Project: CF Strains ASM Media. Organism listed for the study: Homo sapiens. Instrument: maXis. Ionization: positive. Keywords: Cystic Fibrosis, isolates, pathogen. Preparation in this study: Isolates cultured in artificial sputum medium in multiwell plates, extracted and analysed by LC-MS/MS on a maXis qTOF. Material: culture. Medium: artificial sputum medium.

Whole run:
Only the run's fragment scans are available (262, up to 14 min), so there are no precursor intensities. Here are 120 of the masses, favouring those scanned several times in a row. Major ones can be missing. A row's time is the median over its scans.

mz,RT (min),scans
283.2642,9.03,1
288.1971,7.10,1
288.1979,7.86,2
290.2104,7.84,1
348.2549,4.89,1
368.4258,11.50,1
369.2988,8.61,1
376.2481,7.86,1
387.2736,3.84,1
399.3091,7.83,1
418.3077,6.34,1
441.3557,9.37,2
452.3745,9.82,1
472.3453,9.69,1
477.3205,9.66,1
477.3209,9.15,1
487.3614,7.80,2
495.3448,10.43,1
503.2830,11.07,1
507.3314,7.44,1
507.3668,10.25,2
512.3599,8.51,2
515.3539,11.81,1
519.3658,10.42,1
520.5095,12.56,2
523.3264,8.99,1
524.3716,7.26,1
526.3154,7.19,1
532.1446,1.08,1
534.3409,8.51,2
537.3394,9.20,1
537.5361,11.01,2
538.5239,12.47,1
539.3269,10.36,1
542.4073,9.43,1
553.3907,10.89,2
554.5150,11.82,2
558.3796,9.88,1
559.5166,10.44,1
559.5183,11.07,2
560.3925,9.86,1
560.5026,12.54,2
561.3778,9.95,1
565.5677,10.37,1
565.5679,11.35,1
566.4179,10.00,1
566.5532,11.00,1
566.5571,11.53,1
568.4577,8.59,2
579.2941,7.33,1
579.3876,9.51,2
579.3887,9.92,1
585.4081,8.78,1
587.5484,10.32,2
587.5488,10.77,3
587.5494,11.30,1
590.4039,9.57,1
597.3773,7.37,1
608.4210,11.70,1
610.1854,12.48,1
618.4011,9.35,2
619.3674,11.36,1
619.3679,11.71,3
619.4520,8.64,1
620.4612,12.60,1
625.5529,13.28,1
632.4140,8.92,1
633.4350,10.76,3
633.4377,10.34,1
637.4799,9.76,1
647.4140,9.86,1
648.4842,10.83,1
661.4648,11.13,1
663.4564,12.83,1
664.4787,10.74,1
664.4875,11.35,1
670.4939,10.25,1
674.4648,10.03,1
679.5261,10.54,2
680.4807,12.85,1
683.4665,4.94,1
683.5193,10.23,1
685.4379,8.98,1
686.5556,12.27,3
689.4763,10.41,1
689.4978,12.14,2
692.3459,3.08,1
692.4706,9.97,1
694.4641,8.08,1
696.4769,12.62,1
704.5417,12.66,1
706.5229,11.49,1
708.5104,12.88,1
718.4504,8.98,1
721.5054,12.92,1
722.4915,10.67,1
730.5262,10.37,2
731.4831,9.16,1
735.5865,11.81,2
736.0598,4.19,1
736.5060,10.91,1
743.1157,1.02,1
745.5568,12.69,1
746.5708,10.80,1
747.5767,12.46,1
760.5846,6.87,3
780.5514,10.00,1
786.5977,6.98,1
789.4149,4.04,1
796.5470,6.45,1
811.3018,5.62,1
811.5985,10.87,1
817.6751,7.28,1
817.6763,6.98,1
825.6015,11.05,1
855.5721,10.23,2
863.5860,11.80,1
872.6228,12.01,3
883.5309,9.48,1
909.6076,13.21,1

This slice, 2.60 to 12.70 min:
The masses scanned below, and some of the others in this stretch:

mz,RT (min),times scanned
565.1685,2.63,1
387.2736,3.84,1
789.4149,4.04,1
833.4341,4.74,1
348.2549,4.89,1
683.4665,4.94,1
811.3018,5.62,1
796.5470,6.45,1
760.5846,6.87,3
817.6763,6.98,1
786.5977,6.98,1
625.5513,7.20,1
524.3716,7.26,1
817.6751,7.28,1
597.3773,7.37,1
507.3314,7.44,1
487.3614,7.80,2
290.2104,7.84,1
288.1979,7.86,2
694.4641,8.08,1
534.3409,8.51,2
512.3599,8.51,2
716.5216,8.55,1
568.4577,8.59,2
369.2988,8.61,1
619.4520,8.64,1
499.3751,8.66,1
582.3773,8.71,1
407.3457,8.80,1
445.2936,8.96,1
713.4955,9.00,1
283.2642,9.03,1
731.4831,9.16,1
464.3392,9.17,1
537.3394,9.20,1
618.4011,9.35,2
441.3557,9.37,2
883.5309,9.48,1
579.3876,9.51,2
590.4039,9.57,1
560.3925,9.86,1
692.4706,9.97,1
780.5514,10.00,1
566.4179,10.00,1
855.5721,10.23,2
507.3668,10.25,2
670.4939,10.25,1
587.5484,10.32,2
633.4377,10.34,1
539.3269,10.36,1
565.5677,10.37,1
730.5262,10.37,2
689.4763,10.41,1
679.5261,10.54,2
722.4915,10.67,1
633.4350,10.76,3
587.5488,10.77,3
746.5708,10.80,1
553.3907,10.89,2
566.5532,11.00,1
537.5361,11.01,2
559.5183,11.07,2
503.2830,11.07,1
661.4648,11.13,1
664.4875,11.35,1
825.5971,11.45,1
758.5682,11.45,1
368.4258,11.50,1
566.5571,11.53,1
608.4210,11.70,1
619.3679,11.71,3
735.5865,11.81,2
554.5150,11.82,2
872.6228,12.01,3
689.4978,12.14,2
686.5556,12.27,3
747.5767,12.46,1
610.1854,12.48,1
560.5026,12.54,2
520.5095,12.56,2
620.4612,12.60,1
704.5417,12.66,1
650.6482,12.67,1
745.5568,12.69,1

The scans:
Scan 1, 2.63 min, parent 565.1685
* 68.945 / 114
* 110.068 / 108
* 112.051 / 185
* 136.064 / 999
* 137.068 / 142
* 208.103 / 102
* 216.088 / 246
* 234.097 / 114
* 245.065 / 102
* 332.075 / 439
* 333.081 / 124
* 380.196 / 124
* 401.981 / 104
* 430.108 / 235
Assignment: Likely formula C20H25N10O8P ([M+H]+, ion C20H26N10O8P+). Confidence 0.79. Class: Purine nucleotides.
Assigned peaks:
m/z 380.196 C18H22N9O+
m/z 208.103 C5H14N5O4+
Possible structures for C20H25N10O8P [M+H]+ (probability):
0.38 dApdA, Nc1ncnc2c1ncn2C1CC(O)C(COP(=O)(O)OC2CC(n3cnc4c(N)ncnc43)OC2CO)O1
0.13 Nc1ncnc2c1ncn2C1CC(O)C(COP(=O)(O)OC2CC(CO)OC2n2cnc3c(N)ncnc32)O1
0.08 Nc1ncnc2c1ncn2C1CC(O)C(COP(=O)(O)OCC2OC(n3cnc4c(N)ncnc43)CC2O)O1
0.04 Cc1cn(C2CC(N=[N+]=[N-])C(COP(=O)(O)OCC3CCC(n4cnc5c(N)ncnc54)O3)O2)c(=O)[nH]c1=O
0.37 none of these

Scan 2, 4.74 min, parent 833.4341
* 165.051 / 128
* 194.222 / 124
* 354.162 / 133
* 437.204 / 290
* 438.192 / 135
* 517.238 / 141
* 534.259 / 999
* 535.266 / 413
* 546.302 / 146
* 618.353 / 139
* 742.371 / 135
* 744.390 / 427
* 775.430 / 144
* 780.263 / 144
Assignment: Neutral losses: C3H9NO2 to 742.371.

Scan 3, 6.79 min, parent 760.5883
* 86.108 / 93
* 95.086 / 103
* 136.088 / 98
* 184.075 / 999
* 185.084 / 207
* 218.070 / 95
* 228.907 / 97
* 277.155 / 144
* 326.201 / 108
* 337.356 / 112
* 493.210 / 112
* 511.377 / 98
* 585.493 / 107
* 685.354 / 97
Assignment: Tentative composition C42H83NO8P+. Confidence 0.78. Class: Glycerophospholipids.
Assigned peaks:
m/z 511.377 C26H56O7P+
m/z 277.155 C13H26O4P+
m/z 184.075 C12H10NO+
m/z 95.086 C7H11+

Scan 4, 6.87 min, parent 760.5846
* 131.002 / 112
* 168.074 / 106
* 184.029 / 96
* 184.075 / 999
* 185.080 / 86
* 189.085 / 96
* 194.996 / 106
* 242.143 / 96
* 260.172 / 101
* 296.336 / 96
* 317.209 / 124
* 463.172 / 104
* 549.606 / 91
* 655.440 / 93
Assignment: Fragments are those of a phosphatidylcholine. Mass fits PC 34:1, C42H82NO8P, as [M+H]+.
Assigned peaks:
m/z 317.209 C20H29O3+

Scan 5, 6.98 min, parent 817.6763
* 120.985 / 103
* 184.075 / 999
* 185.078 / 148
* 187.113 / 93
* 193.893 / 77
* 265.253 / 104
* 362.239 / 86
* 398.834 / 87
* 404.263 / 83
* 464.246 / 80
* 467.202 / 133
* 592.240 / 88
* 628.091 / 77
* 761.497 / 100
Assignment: Probably SM 41:1;O3, C46H93N2O7P, as [M+H]+. A better scan would help confirm this. Confidence 0.70.
Assigned peaks:
m/z 265.253 C18H33O+
m/z 187.113 C13H15O+
m/z 184.075 C12H10NO+

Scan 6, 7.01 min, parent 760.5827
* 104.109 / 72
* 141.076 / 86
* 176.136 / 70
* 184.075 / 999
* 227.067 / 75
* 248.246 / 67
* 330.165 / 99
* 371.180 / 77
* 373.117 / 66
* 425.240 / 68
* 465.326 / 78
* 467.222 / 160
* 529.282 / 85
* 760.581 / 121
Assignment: Fragments are those of a phosphatidylcholine. Mass fits PC 34:1, C42H82NO8P, as [M+H]+.
Assigned peaks:
m/z 760.581 precursor
m/z 330.165 C12H29NO7P+
m/z 227.067 C7H16O6P+

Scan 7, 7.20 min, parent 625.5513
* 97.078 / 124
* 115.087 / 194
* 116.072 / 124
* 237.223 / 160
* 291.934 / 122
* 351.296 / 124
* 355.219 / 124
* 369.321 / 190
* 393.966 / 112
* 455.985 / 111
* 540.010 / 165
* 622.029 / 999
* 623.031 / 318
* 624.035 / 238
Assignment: Small ions: 116.072 C5H10NO2+, 115.087 C5H11N2O+.

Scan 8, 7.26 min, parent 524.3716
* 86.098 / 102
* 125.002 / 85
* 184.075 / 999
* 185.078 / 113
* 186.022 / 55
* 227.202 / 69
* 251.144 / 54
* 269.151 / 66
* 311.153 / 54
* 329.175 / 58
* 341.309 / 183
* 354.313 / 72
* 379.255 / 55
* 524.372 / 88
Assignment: Composition C26H55NO7P+; not identified further. Confidence 1.00. Class: Glycerophospholipids.
Assigned peaks:
m/z 524.372 precursor
m/z 329.175 C13H30O7P+
m/z 269.151 C11H26O5P+
m/z 251.144 C18H19O+
m/z 227.202 C14H27O2+
m/z 184.075 C12H10NO+

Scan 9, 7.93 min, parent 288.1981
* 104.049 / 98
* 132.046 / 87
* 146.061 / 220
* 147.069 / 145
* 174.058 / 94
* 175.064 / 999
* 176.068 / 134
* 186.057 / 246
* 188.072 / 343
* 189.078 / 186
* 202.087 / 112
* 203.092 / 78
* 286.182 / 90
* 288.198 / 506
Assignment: Tentative composition C18H26NO2+. Confidence 0.54. Class: Quinolines and derivatives.
Assigned peaks:
m/z 288.198 precursor
m/z 202.087 C12H12NO2+ (loss of C6H14)
m/z 188.072 C11H10NO2+
m/z 146.061 C9H8NO+
m/z 104.049 C7H6N+

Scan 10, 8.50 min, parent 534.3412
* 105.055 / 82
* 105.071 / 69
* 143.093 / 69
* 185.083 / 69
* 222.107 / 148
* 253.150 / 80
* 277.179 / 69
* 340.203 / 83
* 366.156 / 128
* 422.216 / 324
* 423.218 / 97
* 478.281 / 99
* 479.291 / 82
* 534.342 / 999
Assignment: Neutral losses: C4H8 to 478.281. Small ions: 105.071 C8H9+, 105.055 C4H9O3+.

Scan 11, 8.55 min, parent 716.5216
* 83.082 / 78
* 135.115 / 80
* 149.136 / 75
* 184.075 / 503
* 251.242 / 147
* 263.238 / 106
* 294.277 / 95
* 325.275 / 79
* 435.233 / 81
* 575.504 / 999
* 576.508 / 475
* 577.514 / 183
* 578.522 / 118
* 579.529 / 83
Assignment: Composition C39H75NO8P+; not identified further. Confidence 0.98. Class: Glycerophospholipids.
Assigned peaks:
m/z 575.504 C37H67O4+
m/z 325.275 C20H37O3+
m/z 294.277 C19H36NO+
m/z 263.238 C18H31O+

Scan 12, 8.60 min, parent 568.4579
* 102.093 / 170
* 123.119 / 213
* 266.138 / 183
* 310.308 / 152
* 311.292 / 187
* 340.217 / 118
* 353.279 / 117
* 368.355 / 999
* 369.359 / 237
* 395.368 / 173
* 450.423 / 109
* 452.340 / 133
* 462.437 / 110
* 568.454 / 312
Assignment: Likely formula C33H61NO6 ([M+H]+, ion C33H62NO6+). A better scan would help confirm this. Confidence 0.81.
Assigned peaks:
m/z 568.454 precursor
m/z 452.340 C26H46NO5+
m/z 368.355 C23H46NO2+
m/z 311.292 C20H39O2+
m/z 266.138 C14H20NO4+
m/z 102.093 C5H12NO+
Possible structures for C33H61NO6 [M+H]+ (probability):
0.16 CCCCCCCCCCCCCCCCCC(=O)OCCN1C(C)(C)CC(OC(=O)CCC(=O)O)CC1(C)C (in silico)
0.84 none of these

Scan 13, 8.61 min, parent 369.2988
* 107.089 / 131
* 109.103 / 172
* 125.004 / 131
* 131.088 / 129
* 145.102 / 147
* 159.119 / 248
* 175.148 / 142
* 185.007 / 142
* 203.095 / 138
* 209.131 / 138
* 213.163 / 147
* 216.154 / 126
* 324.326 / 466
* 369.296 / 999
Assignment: Small ions: 145.102 C11H13+.

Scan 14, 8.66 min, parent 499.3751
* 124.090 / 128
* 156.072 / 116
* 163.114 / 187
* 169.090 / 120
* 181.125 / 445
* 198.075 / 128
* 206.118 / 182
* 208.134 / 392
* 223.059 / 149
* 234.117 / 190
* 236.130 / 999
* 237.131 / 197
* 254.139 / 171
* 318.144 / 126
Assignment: Unknown.

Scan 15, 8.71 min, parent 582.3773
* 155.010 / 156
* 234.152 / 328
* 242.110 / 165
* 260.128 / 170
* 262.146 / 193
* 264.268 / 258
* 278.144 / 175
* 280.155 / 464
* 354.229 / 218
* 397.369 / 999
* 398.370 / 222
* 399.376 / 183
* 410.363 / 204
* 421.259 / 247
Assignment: A weak lead: PS O-22:0, C28H56NO9P, [M+H]+. Confidence 0.57.
Assigned peaks:
m/z 410.363 C25H48NO3+
m/z 397.369 C25H49O3+
m/z 280.155 C15H22NO4+
m/z 264.268 C18H34N+
m/z 262.146 C15H20NO3+
m/z 155.010 C3H8O5P+

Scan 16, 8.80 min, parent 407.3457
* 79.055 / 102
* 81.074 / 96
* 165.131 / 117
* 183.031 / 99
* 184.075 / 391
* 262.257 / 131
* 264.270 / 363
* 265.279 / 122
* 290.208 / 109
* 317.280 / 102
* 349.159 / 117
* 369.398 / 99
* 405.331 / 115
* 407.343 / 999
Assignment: Small ions: 79.055 C6H7+.

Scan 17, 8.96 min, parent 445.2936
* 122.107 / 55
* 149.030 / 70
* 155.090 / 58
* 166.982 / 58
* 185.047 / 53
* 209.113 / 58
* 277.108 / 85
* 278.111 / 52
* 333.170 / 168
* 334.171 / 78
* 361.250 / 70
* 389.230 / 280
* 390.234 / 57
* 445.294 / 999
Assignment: Tentative composition C25H42NaO5+. This ion alone may not settle the call.

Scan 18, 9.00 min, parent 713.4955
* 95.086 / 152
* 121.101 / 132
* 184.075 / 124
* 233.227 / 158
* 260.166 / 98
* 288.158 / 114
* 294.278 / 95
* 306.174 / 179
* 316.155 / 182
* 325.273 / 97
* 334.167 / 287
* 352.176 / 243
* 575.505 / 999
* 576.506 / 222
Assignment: Small ions: 95.086 C7H11+.

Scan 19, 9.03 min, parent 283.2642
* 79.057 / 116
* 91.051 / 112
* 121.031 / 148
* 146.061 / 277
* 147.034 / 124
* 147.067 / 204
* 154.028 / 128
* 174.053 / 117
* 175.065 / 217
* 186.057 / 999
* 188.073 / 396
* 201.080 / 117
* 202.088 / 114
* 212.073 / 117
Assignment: Tentative composition C18H35O2+. A better scan would help confirm this. Much of the strong signal is not assigned to this ion.

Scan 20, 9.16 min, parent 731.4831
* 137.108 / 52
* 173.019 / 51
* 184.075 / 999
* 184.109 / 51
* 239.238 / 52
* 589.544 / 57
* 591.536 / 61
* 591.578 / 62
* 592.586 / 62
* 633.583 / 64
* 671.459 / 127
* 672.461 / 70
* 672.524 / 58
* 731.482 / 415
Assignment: Neutral losses: C2H4O2 to 671.459. Small ions: 137.108 C8H13N2+.

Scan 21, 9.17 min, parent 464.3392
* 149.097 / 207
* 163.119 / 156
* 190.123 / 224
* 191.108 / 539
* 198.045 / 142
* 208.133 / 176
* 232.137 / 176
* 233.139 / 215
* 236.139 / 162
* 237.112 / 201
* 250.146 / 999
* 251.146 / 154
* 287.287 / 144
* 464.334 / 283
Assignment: Tentative composition C27H46NO5+. This ion alone may not settle the call.

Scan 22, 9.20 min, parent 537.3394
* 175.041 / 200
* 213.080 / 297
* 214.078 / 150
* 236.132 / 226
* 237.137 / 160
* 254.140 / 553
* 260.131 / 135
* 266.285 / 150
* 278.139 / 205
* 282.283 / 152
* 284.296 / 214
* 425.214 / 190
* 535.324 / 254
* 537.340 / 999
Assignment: Not annotated.

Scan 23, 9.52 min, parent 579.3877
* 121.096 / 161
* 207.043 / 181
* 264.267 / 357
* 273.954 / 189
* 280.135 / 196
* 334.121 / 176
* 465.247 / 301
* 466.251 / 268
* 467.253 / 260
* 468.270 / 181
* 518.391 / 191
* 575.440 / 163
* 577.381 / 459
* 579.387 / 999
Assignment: Small ions: 121.096 C4H13N2O2+.

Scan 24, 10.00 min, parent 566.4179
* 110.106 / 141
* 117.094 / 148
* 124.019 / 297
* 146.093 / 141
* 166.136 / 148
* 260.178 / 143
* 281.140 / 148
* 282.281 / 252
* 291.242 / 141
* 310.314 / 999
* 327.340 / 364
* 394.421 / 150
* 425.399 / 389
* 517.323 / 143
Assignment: Fragments are those of a lysophosphatidylethanolamine. Mass fits LPE 24:0, C29H60NO7P, as [M+H]+. Branching and the place of the chain on the backbone are not determined.
Assigned peaks:
m/z 425.399 C27H53O3+
m/z 282.281 C18H36NO+

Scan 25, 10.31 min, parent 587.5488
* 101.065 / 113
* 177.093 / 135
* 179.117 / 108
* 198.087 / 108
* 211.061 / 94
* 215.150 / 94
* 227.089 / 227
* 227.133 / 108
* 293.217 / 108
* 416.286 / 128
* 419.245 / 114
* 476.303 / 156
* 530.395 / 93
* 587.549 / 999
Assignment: Composition C36H72N2NaO2+; not identified further. This ion alone may not settle the call.

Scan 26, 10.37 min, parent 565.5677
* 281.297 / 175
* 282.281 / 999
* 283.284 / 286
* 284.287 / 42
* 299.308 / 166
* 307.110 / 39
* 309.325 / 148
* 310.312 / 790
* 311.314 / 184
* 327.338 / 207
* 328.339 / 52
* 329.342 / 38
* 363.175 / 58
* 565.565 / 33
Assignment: [M+H]+ of C36H72N2O2; probably N-[2-(hexadecanoylamino)ethyl]octadecanamide, CCCCCCCCCCCCCCCCCC(=O)NCCNC(=O)CCCCCCCCCCCCCCC or a near isomer. Confidence 0.72.
Assigned peaks:
m/z 565.565 precursor
m/z 327.338 C20H43N2O+
m/z 310.312 C20H40NO+
m/z 309.325 C20H41N2+
m/z 299.308 C18H39N2O+
m/z 282.281 C18H36NO+
m/z 281.297 C18H37N2+

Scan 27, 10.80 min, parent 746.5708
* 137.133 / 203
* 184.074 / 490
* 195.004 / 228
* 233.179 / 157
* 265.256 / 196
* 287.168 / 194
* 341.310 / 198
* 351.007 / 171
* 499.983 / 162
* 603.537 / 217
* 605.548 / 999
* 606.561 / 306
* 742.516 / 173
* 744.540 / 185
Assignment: Composition C41H81NO8P+; not identified further. Confidence 0.99. Class: Glycerophospholipids.
Assigned peaks:
m/z 606.561 C35H77NO4P+
m/z 605.548 C39H73O4+
m/z 603.537 C39H71O4+
m/z 195.004 C5H8O6P+
m/z 184.074 C5H15NO4P+
m/z 137.133 C10H17+

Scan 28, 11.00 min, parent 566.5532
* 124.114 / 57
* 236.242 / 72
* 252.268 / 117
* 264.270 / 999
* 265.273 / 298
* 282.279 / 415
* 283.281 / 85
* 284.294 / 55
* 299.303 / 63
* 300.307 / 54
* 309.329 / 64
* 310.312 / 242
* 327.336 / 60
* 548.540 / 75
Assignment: Lipid: Cer 18:1;O2/18:0 (C36H71NO3, [M+H]+). Double-bond positions are not determined.
Assigned peaks:
m/z 548.540 C36H70NO2+ (loss of H2O)
m/z 310.312 C20H40NO+
m/z 284.294 C18H38NO+
m/z 282.279 C18H36NO+
m/z 264.270 C18H34N+
m/z 252.268 C17H34N+

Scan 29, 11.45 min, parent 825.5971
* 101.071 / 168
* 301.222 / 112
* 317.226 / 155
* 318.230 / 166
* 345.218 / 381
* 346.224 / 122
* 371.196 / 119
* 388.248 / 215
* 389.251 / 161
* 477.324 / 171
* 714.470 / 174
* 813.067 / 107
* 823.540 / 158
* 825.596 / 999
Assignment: Small ions: 101.071 C4H9N2O+.

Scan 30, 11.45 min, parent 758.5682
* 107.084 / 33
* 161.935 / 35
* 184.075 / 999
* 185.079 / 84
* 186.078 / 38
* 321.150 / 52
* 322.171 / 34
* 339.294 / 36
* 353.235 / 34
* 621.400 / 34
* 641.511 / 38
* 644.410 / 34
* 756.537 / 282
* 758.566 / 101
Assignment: Level 3: PC 34:2 | C42H80NO8P | [M+H]+. Sum composition; the individual chains are not resolved.
Assigned peaks:
m/z 758.566 precursor
m/z 321.150 C21H21O3+

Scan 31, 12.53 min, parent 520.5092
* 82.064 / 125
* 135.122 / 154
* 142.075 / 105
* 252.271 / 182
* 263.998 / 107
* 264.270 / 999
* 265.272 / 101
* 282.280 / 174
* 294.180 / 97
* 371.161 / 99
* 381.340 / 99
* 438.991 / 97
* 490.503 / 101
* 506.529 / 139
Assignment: Cer 18:1;O2/16:0, C34H67NO3, [M+H-H2O]+; ceramide by its class-specific fragments. Double-bond positions are not determined.
Assigned peaks:
m/z 282.280 C18H36NO+
m/z 264.270 C18H34N+
m/z 82.064 C5H8N+

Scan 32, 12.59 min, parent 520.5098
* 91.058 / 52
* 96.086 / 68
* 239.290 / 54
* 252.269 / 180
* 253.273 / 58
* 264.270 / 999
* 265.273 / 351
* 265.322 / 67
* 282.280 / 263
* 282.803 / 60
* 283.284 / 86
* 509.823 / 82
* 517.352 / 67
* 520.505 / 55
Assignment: Lipid: Cer 18:1;O2/16:0 (C34H67NO3, [M+H-H2O]+).
Assigned peaks:
m/z 520.505 precursor
m/z 282.280 C18H36NO+
m/z 264.270 C18H34N+
m/z 252.269 C17H34N+

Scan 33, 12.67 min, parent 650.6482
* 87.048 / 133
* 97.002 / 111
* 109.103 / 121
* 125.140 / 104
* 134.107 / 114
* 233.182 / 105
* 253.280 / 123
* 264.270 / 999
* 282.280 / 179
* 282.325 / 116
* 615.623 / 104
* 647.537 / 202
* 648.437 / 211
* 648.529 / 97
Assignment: Fragments are those of a ceramide. Mass fits Cer 18:1;O2/24:0, C42H83NO3, as [M+H]+.
Assigned peaks:
m/z 282.280 C18H36NO+
m/z 264.270 C18H34N+
m/z 109.103 C8H13+

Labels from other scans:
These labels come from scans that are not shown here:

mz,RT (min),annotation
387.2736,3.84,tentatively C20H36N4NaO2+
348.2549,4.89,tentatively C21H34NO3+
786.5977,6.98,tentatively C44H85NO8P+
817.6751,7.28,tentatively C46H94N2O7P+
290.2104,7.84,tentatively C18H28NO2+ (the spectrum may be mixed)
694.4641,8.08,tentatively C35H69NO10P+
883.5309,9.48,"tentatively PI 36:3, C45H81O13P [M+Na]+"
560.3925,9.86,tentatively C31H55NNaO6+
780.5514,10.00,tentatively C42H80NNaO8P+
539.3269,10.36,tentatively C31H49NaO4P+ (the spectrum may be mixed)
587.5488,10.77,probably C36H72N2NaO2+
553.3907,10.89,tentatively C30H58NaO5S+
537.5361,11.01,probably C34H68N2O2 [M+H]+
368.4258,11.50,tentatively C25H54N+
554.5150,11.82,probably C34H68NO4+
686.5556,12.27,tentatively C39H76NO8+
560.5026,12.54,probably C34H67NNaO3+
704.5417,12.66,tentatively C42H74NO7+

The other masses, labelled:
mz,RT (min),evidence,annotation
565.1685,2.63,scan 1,probably C20H25N10O8P [M+H]+
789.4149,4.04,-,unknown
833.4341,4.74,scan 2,unknown
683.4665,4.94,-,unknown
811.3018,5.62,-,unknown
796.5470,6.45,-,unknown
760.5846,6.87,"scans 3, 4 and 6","PC 34:1, C42H82NO8P [M+H]+"
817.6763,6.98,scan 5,"likely SM 41:1;O3, C46H93N2O7P [M+H]+"
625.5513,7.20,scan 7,unknown
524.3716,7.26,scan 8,C26H55NO7P+
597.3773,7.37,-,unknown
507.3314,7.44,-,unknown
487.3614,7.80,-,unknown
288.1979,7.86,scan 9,tentatively C18H26NO2+
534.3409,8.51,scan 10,unknown
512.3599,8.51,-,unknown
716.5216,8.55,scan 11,C39H75NO8P+
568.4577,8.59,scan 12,probably C33H61NO6 [M+H]+
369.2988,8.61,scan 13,unknown
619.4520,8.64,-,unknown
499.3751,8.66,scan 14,unknown
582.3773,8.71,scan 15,"tentatively PS O-22:0, C28H56NO9P [M+H]+"
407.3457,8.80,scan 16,unknown
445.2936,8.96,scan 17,tentatively C25H42NaO5+
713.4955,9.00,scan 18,unknown
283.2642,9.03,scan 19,tentatively C18H35O2+ (the spectrum may be mixed)
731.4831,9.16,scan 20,unknown
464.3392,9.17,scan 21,tentatively C27H46NO5+
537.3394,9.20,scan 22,unknown
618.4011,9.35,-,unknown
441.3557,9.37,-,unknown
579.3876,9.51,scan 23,unknown
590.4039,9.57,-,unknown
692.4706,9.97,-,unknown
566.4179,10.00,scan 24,"LPE 24:0, C29H60NO7P [M+H]+"
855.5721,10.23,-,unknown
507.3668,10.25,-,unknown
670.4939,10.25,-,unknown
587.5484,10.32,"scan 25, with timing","probably [M+Na]+ of the molecule that gives 565.5677 (likely N-[2-(hexadecanoylamino)ethyl]octadecanamide or an isomer), usually a lab contaminant"
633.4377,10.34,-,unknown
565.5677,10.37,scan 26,"likely N-[2-(hexadecanoylamino)ethyl]octadecanamide or an isomer, C36H72N2O2 [M+H]+, usually a lab contaminant"
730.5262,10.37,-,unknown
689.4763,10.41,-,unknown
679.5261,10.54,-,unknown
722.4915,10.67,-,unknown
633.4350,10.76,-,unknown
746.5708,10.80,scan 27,C41H81NO8P+
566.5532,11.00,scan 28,"Cer 18:1;O2/18:0, C36H71NO3 [M+H]+"
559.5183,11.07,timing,probably [M+Na]+ of the molecule that gives 537.5361 (C34H68N2O2)
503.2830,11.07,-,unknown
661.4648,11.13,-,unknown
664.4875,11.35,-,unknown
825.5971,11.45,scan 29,unknown
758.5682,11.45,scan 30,"PC 34:2, C42H80NO8P [M+H]+"
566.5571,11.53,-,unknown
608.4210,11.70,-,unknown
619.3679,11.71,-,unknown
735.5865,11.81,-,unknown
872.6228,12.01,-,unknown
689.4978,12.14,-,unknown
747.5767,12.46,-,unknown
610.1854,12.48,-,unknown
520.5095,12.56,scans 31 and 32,"Cer 18:1;O2/16:0, C34H67NO3 [M+H-H2O]+"
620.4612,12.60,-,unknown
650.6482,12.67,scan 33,"Cer 18:1;O2/24:0, C42H83NO3 [M+H]+"
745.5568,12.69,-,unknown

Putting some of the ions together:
- At 10.37 min, 2 masses probably come from one molecule, likely N-[2-(hexadecanoylamino)ethyl]octadecanamide or an isomer (C36H72N2O2), usually a lab contaminant: 565.5677 [M+H]+ and 587.5484 [M+Na]+.
- At 11.01 min, 2 masses probably come from one molecule, C34H68N2O2: 537.5361 [M+H]+ and 559.5183 [M+Na]+.